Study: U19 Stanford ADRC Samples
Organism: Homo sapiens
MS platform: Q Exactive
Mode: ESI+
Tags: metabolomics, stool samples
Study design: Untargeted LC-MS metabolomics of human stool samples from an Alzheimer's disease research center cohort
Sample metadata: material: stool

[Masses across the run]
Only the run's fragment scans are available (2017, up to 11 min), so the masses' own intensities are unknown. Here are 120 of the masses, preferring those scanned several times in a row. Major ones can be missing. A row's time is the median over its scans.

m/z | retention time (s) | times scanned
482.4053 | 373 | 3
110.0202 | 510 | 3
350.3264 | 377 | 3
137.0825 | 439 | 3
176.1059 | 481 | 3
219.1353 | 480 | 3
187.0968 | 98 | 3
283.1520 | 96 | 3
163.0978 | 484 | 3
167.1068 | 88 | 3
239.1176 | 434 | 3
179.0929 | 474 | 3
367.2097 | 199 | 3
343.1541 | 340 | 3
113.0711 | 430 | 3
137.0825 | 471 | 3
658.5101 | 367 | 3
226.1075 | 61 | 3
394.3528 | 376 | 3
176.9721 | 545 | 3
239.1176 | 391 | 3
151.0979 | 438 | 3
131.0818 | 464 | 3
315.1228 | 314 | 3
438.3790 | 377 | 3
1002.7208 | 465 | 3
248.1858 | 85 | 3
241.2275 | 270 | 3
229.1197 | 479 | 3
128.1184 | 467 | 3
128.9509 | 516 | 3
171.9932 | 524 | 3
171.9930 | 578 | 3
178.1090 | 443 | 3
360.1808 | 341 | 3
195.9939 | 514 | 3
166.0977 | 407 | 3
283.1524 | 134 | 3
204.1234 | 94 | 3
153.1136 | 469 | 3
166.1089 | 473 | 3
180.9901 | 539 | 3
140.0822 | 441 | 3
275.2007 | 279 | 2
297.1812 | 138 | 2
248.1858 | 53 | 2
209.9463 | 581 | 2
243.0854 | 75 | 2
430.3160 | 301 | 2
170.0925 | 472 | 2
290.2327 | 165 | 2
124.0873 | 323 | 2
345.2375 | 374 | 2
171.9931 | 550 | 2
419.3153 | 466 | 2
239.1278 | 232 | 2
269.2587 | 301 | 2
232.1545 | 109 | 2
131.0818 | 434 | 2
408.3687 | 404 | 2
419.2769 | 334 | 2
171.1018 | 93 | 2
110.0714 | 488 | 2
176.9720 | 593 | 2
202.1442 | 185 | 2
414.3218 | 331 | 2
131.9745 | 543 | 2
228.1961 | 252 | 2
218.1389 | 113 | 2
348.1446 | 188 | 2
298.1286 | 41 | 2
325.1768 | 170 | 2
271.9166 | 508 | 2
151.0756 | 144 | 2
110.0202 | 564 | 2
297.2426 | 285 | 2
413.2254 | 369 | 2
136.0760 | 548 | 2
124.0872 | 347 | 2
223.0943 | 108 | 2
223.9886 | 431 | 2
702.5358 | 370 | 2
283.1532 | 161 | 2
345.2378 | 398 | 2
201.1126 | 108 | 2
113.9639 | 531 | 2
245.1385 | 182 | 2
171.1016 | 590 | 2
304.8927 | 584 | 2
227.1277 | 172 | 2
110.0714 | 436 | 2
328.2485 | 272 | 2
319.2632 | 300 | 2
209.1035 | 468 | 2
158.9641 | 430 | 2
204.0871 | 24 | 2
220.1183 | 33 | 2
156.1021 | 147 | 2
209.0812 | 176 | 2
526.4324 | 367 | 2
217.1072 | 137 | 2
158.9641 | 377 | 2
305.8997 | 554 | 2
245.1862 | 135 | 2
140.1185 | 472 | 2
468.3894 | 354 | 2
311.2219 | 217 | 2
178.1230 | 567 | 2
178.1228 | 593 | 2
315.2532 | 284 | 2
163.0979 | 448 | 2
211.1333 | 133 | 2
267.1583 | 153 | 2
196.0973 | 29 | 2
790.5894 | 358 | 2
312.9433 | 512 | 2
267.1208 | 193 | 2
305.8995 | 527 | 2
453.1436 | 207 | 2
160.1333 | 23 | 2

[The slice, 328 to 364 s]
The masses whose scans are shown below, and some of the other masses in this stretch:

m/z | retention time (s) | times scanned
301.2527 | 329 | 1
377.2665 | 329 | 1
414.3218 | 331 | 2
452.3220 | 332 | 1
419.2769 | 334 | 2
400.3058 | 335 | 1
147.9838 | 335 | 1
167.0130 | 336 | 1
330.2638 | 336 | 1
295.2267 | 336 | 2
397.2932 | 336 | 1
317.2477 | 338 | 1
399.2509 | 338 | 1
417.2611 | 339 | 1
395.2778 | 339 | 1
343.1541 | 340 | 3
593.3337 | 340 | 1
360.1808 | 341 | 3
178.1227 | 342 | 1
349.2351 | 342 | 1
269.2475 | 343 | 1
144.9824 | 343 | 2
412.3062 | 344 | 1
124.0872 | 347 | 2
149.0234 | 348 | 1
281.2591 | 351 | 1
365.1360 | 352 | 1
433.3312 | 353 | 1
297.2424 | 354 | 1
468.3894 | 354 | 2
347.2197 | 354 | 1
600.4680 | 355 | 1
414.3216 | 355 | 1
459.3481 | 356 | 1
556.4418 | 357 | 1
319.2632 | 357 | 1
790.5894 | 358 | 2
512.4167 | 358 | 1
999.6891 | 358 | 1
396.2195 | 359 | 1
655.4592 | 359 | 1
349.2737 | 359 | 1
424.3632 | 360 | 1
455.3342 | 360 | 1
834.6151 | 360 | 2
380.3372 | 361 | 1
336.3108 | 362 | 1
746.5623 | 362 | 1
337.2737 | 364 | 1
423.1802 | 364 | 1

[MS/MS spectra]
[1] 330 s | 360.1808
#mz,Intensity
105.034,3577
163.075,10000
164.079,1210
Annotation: Tentatively Di(propylene glycol) dibenzoate, CC(COCC(C)OC(=O)c1ccccc1)OC(=O)c1ccccc1 (C20H22O5, [M+NH4]+). Estimated probability 0.63. Class: Benzene and substituted derivatives.
Peaks: 163.075 C10H11O2+; 105.034 C7H5O+
Candidates for C20H22O5 [M+NH4]+, with the chance of each: 63% Di(propylene glycol) dibenzoate, CC(COCC(C)OC(=O)c1ccccc1)OC(=O)c1ccccc1; 14% 2-(2-benzoyloxypropoxy)propyl benzoate, CC(COC(=O)c1ccccc1)OCC(C)OC(=O)c1ccccc1; 6% 2-(1-benzoyloxypropan-2-yloxy)propyl benzoate, CC(COC(=O)c1ccccc1)OC(C)COC(=O)c1ccccc1; 4% 3-(3-benzoyloxypropoxy)propyl benzoate, O=C(OCCCOCCCOC(=O)c1ccccc1)c1ccccc1; 13% not listed

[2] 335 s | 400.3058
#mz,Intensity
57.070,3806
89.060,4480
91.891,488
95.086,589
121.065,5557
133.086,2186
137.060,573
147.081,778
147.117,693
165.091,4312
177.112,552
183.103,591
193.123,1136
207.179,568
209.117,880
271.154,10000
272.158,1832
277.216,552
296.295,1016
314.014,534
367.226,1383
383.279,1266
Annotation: [M+NH4]+ of C22H38O5, probably Triton X-45(n=4), CC(C)(C)CC(C)(C)c1ccc(OCCOCCOCCOCCO)cc1. Estimated probability 0.77. Class: Benzene and substituted derivatives.
Peaks: 383.279 C22H39O5+; 296.295 C19H38NO+; 271.154 C14H23O5+ (*c1ccc(OCCOCCOCCOCCO)cc1); 209.117 C12H17O3+; 193.123 C12H17O2+; 165.091 C10H13O2+; 147.117 C11H15+; 147.081 C10H11O+; 137.060 C8H9O2+; 121.065 C8H9O+; 95.086 C7H11+; 57.070 C4H9+ (*C(C)(C)C)
Candidates for C22H38O5 [M+NH4]+, with the chance of each: 77% Triton X-45(n=4), CC(C)(C)CC(C)(C)c1ccc(OCCOCCOCCOCCO)cc1; 23% not listed

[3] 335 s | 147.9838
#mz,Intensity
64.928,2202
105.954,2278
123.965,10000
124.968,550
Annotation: Reads as inorganic or metal-containing ion. Estimated probability 0.80.

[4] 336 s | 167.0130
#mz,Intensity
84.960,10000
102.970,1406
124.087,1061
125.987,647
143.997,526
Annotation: Reads as inorganic or metal-containing ion. Estimated probability 0.80.

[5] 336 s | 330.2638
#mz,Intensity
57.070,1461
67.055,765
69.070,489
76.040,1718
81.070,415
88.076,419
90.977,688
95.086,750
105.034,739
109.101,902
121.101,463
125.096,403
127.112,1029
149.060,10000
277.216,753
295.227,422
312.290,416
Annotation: The ion is C18H36NO4+. Estimated probability 0.99.
Peaks: 295.227 C18H31O3+; 277.216 C18H29O2+; 149.060 C9H9O2+; 127.112 C8H15O+; 125.096 C8H13O+; 121.101 C9H13+; 109.101 C8H13+; 105.034 C7H5O+; 95.086 C7H11+; 88.076 C4H10NO+; 81.070 C6H9+; 76.040 C2H6NO2+; 69.070 C5H9+; 67.055 C5H7+; 57.070 C4H9+

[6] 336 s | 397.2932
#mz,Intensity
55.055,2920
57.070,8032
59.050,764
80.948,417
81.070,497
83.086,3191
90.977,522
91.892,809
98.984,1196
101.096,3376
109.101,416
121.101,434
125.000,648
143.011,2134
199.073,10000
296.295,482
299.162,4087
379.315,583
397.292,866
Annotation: Small ions: 101.096 C6H13O+, 83.086 C6H11+, 59.050 C3H7O+, 57.070 C4H9+, 55.055 C4H7+. No formula scored well. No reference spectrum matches.

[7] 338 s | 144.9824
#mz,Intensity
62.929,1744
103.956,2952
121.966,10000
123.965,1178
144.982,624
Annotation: Reads as inorganic or metal-containing ion. Estimated probability 0.80.

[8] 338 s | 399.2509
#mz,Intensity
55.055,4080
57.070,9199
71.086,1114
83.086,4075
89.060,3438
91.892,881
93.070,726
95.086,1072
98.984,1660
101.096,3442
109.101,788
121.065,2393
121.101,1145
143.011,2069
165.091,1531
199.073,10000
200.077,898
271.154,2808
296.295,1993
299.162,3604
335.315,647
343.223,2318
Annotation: C18H39O7P, seen as [M+H]+; assigned to Tri(butoxyethyl)phosphate, CCCCOCCOP(=O)(OCCOCCCC)OCCOCCCC. Estimated probability 0.92. Class: Organic phosphoric acids and derivatives.
Peaks: 299.162 C12H28O6P+ (*OP(=O)(OCCOCCCC)OCCOCCCC); 199.073 C6H16O5P+; 165.091 C10H13O2+; 143.011 C2H8O5P+; 121.101 C9H13+; 121.065 C8H9O+; 109.101 C8H13+; 101.096 C6H13O+ (*CCOCCCC); 98.984 H4O4P+; 95.086 C7H11+; 93.070 C7H9+; 89.060 C4H9O2+; 83.086 C6H11+; 71.086 C5H11+; 57.070 C4H9+ (*CCCC); 55.055 C4H7+
Candidates for C18H39O7P [M+H]+, with the chance of each: 92% Tri(butoxyethyl)phosphate, CCCCOCCOP(=O)(OCCOCCCC)OCCOCCCC; 8% not listed

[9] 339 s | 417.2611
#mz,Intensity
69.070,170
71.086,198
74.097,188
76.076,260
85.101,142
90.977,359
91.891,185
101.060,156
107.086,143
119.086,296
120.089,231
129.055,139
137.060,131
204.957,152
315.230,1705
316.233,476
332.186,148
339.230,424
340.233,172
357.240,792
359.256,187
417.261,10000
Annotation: Ion C23H38NaO5+, likely [M+Na]+ of C23H38O5; structure open. Estimated probability 0.74.
Peaks: 417.261 C23H38NaO5+ (precursor); 359.256 C21H36NaO3+; 357.240 C21H34NaO3+; 339.230 C21H32NaO2+; 315.230 C19H32NaO2+; 137.060 C8H9O2+; 129.055 C6H9O3+; 119.086 C9H11+; 107.086 C8H11+; 101.060 C5H9O2+; 85.101 C6H13+; 71.086 C5H11+; 69.070 C5H9+
Candidates for C23H38O5 [M+Na]+, with the chance of each: 5% COC1CC2(CCC3(O2)C(C)CC(OC(C)=O)C2C(C)(C)CCCC23C)CO1; 5% CC(=O)OCC=C(C)CCC1OC1(CO)CCCC(C)C(=O)C=C(C)C(C)C; 90% not listed

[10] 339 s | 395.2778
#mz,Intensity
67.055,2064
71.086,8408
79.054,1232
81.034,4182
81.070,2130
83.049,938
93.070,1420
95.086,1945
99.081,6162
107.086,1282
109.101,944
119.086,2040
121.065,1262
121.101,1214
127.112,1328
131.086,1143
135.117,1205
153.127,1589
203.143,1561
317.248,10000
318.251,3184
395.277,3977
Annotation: Comes out with scan 9, and the two masses fit one molecule, C23H38O5, as [M+Na]+ there and [M+H]+ here. So this ion is probably C23H39O5+.
Peaks: 395.277 C23H39O5+ (precursor); 317.248 C21H33O2+; 203.143 C14H19O+; 153.127 C10H17O+; 135.117 C10H15+; 131.086 C10H11+; 127.112 C8H15O+; 121.101 C9H13+; 121.065 C8H9O+; 119.086 C9H11+; 109.101 C8H13+; 107.086 C8H11+; 99.081 C6H11O+; 95.086 C7H11+; 93.070 C7H9+; 83.049 C5H7O+; 81.070 C6H9+; 81.034 C5H5O+; 79.054 C6H7+; 71.086 C5H11+; 67.055 C5H7+

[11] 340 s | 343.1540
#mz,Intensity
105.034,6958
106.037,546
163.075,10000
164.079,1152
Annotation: Comes out with scan 1, and together they fit one molecule, C20H22O5, as [M+NH4]+ there and [M+H]+ here. Tentatively Di(propylene glycol) dibenzoate, CC(COCC(C)OC(=O)c1ccccc1)OC(=O)c1ccccc1 (C20H22O5, [M+H]+). Estimated probability 0.61. Class: Benzene and substituted derivatives.
Peaks: 163.075 C10H11O2+; 105.034 C7H5O+
Candidates for C20H22O5 [M+H]+, with the chance of each: 61% Di(propylene glycol) dibenzoate, CC(COCC(C)OC(=O)c1ccccc1)OC(=O)c1ccccc1; 11% 2-(2-benzoyloxypropoxy)propyl benzoate, CC(COC(=O)c1ccccc1)OCC(C)OC(=O)c1ccccc1; 10% 3-(3-benzoyloxypropoxy)propyl benzoate, O=C(OCCCOCCCOC(=O)c1ccccc1)c1ccccc1; 9% 2-(1-benzoyloxypropan-2-yloxy)propyl benzoate, CC(COC(=O)c1ccccc1)OC(C)COC(=O)c1ccccc1; 9% not listed

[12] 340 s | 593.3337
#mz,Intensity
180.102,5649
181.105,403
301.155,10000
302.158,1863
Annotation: The ion is C33H45N4O6+. Estimated probability 1.00. Class: Tetrapyrroles and derivatives.
Peaks: 301.155 C17H21N2O3+; 180.102 C10H14NO2+

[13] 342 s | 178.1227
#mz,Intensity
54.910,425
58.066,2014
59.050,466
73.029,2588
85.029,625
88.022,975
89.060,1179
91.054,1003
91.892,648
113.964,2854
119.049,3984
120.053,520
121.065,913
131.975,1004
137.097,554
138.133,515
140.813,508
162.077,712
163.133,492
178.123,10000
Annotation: Tentative composition C11H16NO+.

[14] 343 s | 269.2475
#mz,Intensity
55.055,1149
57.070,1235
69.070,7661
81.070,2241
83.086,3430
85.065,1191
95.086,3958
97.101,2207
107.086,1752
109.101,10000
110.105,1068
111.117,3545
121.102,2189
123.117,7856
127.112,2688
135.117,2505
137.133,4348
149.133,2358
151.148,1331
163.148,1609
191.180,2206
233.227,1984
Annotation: Ion C17H33O2+, likely [M+H]+ of C17H32O2; structure open. Estimated probability 0.86.
Peaks: 233.227 C17H29+; 191.180 C14H23+; 151.148 C11H19+; 137.133 C10H17+; 135.117 C10H15+; 127.112 C8H15O+; 123.117 C9H15+; 121.102 C9H13+; 111.117 C8H15+; 109.101 C8H13+; 107.086 C8H11+; 97.101 C7H13+; 95.086 C7H11+; 85.065 C5H9O+; 83.086 C6H11+; 81.070 C6H9+; 69.070 C5H9+; 57.070 C4H9+; 55.055 C4H7+
Candidates for C17H32O2 [M+H]+, with the chance of each: 16% CC(O)CC1C(C)(O)CCC2C(C)(C)CCCC21C; 84% not listed

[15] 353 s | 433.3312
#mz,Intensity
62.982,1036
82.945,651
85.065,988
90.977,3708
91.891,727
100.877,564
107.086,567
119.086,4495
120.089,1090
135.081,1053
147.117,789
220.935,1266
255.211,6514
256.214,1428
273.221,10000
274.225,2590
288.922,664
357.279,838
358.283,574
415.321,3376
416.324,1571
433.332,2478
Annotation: Ion C27H45O4+, likely [M+H]+ of C27H44O4; structure open. Estimated probability 0.95.
Peaks: 433.332 C27H45O4+ (precursor); 415.321 C27H43O3+; 357.279 C24H37O2+; 273.221 C19H29O+; 255.211 C19H27+; 147.117 C11H15+; 135.081 C9H11O+; 119.086 C9H11+; 107.086 C8H11+; 85.065 C5H9O+
Candidates for C27H44O4 [M+H]+, with the chance of each: 6% Barbourgenin, CC1C2C(CC3C4CCC5CC(O)CCC5(C)C4CCC32C)OC12CCC(CO)CO2; 5% CC1COC(C2(O)OC3CC4C5CCC6CC(O)CCC6(C)C5CCC4(C)C3C2C)C1; 89% not listed

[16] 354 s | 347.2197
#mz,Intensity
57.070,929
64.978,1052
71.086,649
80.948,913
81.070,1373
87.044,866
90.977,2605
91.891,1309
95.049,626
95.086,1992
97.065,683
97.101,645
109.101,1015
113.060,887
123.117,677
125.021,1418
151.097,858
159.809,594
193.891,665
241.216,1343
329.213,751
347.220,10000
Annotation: Tentative composition C19H32NaO4+. This ion alone may not settle the call. Estimated probability 0.69.
Peaks: 347.220 C19H32NaO4+ (precursor); 241.216 C15H29O2+; 151.097 C6H15O4+; 125.021 C4H6NaO3+; 123.117 C9H15+; 113.060 C6H9O2+; 109.101 C8H13+; 97.101 C7H13+; 97.065 C6H9O+; 95.086 C7H11+; 95.049 C6H7O+; 87.044 C4H7O2+; 81.070 C6H9+; 71.086 C5H11+; 57.070 C4H9+

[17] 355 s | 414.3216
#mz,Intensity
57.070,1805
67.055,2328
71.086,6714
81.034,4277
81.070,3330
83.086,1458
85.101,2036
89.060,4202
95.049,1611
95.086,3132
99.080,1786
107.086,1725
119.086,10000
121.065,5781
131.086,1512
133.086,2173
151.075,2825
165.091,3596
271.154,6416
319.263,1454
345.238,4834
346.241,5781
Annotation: Ion C23H44NO5+, likely [M+NH4]+ of C23H40O5; structure open. Estimated probability 0.94.
Peaks: 319.263 C21H35O2+; 271.154 C14H23O5+; 165.091 C10H13O2+; 151.075 C9H11O2+; 131.086 C10H11+; 121.065 C8H9O+; 119.086 C9H11+; 107.086 C8H11+; 99.080 C6H11O+; 95.086 C7H11+; 95.049 C6H7O+; 85.101 C6H13+; 83.086 C6H11+; 81.070 C6H9+; 81.034 C5H5O+; 71.086 C5H11+; 67.055 C5H7+; 57.070 C4H9+
Candidates for C23H40O5 [M+NH4]+, with the chance of each: 6% nonoxynol 4, CCCCCCCCCc1ccc(OCCOCCOCCOCCO)cc1; 4% CCCCCCC(C)(C)c1ccc(OCCOCCOCCOCCO)cc1; 90% not listed

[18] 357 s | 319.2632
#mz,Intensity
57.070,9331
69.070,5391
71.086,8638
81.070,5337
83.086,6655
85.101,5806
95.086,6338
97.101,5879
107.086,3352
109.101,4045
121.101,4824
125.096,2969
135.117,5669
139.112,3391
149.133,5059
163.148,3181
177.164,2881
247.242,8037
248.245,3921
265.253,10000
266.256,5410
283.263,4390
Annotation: The ion is C21H35O2+. Estimated probability 0.94.
Peaks: 265.253 C18H33O+; 247.242 C18H31+; 177.164 C13H21+; 163.148 C12H19+; 149.133 C11H17+; 139.112 C9H15O+; 135.117 C10H15+; 125.096 C8H13O+; 121.101 C9H13+; 109.101 C8H13+; 107.086 C8H11+; 97.101 C7H13+; 95.086 C7H11+; 85.101 C6H13+; 83.086 C6H11+; 81.070 C6H9+; 71.086 C5H11+; 69.070 C5H9+; 57.070 C4H9+

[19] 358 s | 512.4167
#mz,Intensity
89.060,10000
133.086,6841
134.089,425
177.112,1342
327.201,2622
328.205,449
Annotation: Ion C26H58NO8+, likely [M+NH4]+ of C26H54O8; structure open. Estimated probability 0.95. Class: Organooxygen compounds.
Peaks: 327.201 C14H31O8+; 177.112 C8H17O4+; 133.086 C6H13O3+; 89.060 C4H9O2+

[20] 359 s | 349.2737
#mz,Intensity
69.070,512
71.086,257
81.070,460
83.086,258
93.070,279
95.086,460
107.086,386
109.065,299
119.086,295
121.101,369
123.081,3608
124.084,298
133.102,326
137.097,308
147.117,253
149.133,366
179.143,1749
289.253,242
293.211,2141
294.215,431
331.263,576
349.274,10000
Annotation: The ion is C22H37O3+. Estimated probability 1.00.
Peaks: 349.274 C22H37O3+ (precursor); 331.263 C22H35O2+; 293.211 C18H29O3+; 289.253 C20H33O+; 179.143 C12H19O+; 149.133 C11H17+; 147.117 C11H15+; 137.097 C9H13O+; 133.102 C10H13+; 123.081 C8H11O+; 121.101 C9H13+; 119.086 C9H11+; 109.065 C7H9O+; 107.086 C8H11+; 95.086 C7H11+; 93.070 C7H9+; 83.086 C6H11+; 81.070 C6H9+; 71.086 C5H11+; 69.070 C5H9+

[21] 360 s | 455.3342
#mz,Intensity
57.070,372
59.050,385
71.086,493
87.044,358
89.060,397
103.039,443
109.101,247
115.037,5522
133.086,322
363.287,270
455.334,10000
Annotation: Ion C24H48NaO6+, likely [M+Na]+ of C24H48O6; structure open. Estimated probability 0.93.
Peaks: 455.334 C24H48NaO6+ (precursor); 363.287 C21H40NaO3+; 115.037 C3H8NaO3+; 109.101 C8H13+; 103.039 C4H7O3+; 87.044 C4H7O2+; 71.086 C5H11+; 59.050 C3H7O+; 57.070 C4H9+

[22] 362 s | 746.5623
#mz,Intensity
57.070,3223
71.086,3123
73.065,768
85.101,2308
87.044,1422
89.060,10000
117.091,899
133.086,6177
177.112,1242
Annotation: Ion C37H80NO13+, likely [M+NH4]+ of C37H76O13; structure open. Estimated probability 0.98. Class: Organooxygen compounds.
Peaks: 177.112 C8H17O4+; 133.086 C6H13O3+; 117.091 C6H13O2+; 89.060 C4H9O2+; 87.044 C4H7O2+; 85.101 C6H13+; 73.065 C4H9O+; 71.086 C5H11+; 57.070 C4H9+

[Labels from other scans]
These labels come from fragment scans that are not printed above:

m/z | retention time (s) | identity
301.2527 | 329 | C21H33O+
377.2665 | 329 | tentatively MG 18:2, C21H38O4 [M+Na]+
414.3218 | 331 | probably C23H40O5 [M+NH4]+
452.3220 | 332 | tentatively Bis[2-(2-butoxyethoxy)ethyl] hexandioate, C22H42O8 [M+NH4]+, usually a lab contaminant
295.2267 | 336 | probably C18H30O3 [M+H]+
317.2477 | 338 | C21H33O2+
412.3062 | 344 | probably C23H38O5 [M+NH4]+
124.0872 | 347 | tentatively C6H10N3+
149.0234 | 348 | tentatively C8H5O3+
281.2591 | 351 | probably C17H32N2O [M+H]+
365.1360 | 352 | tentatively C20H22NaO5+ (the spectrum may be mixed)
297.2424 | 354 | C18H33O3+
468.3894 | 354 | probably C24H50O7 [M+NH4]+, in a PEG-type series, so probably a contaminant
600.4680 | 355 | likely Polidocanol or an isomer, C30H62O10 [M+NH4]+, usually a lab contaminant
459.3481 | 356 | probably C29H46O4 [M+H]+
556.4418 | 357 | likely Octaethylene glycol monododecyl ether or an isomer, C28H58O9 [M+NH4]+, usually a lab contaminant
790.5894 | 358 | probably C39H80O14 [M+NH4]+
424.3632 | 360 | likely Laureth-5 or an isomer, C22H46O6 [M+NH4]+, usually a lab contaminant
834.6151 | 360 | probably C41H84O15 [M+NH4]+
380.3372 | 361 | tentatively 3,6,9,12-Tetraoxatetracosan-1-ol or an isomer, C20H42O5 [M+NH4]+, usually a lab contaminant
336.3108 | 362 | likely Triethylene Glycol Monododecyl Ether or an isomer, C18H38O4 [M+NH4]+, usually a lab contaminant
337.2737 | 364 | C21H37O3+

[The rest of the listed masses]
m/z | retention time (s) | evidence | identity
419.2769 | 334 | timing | probably [M+Na]+ of the molecule that gives 414.3218 (C23H40O5)
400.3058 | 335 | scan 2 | likely Triton X-45(n=4), C22H38O5 [M+NH4]+, usually a lab contaminant
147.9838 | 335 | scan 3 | probably an inorganic or metal-containing ion
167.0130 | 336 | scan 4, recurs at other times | probably an inorganic or metal-containing ion (perhaps background, or a peak's tail)
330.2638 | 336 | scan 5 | C18H36NO4+
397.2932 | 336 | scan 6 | unknown
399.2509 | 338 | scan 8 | Tri(butoxyethyl)phosphate, C18H39O7P [M+H]+, usually a lab contaminant
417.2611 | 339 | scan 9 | probably C23H38O5 [M+Na]+
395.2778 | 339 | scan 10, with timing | probably [M+H]+ of the molecule that gives 417.2611 (C23H38O5)
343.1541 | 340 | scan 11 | tentatively Di(propylene glycol) dibenzoate, C20H22O5 [M+H]+, usually a lab contaminant
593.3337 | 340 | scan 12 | C33H45N4O6+
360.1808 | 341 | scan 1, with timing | probably [M+NH4]+ of the molecule that gives 343.1541 (tentatively Di(propylene glycol) dibenzoate), usually a lab contaminant
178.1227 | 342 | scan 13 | tentatively C11H16NO+
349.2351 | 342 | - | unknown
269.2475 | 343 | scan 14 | probably C17H32O2 [M+H]+
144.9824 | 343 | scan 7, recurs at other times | probably an inorganic or metal-containing ion (perhaps background, or a peak's tail)
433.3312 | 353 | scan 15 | probably C27H44O4 [M+H]+
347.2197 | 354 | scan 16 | tentatively C19H32NaO4+
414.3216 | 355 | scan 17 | probably C23H40O5 [M+NH4]+
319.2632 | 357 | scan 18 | C21H35O2+
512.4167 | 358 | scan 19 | probably C26H54O8 [M+NH4]+, in a PEG-type series, so probably a contaminant
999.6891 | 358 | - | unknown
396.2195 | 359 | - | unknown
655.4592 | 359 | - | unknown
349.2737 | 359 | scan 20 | C22H37O3+
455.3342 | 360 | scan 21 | probably C24H48O6 [M+Na]+
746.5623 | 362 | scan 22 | probably C37H76O13 [M+NH4]+
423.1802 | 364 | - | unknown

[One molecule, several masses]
- At 331 s, 2 masses probably come from one molecule, C23H40O5: 414.3218 [M+NH4]+ and 419.2769 [M+Na]+.
- At 339 s, 2 masses probably come from one molecule, C23H38O5: 417.2611 [M+Na]+ and 395.2778 [M+H]+.
- At 340 s, 2 masses probably come from one molecule, tentatively Di(propylene glycol) dibenzoate (C20H22O5), usually a lab contaminant: 343.1541 [M+H]+ and 360.1808 [M+NH4]+.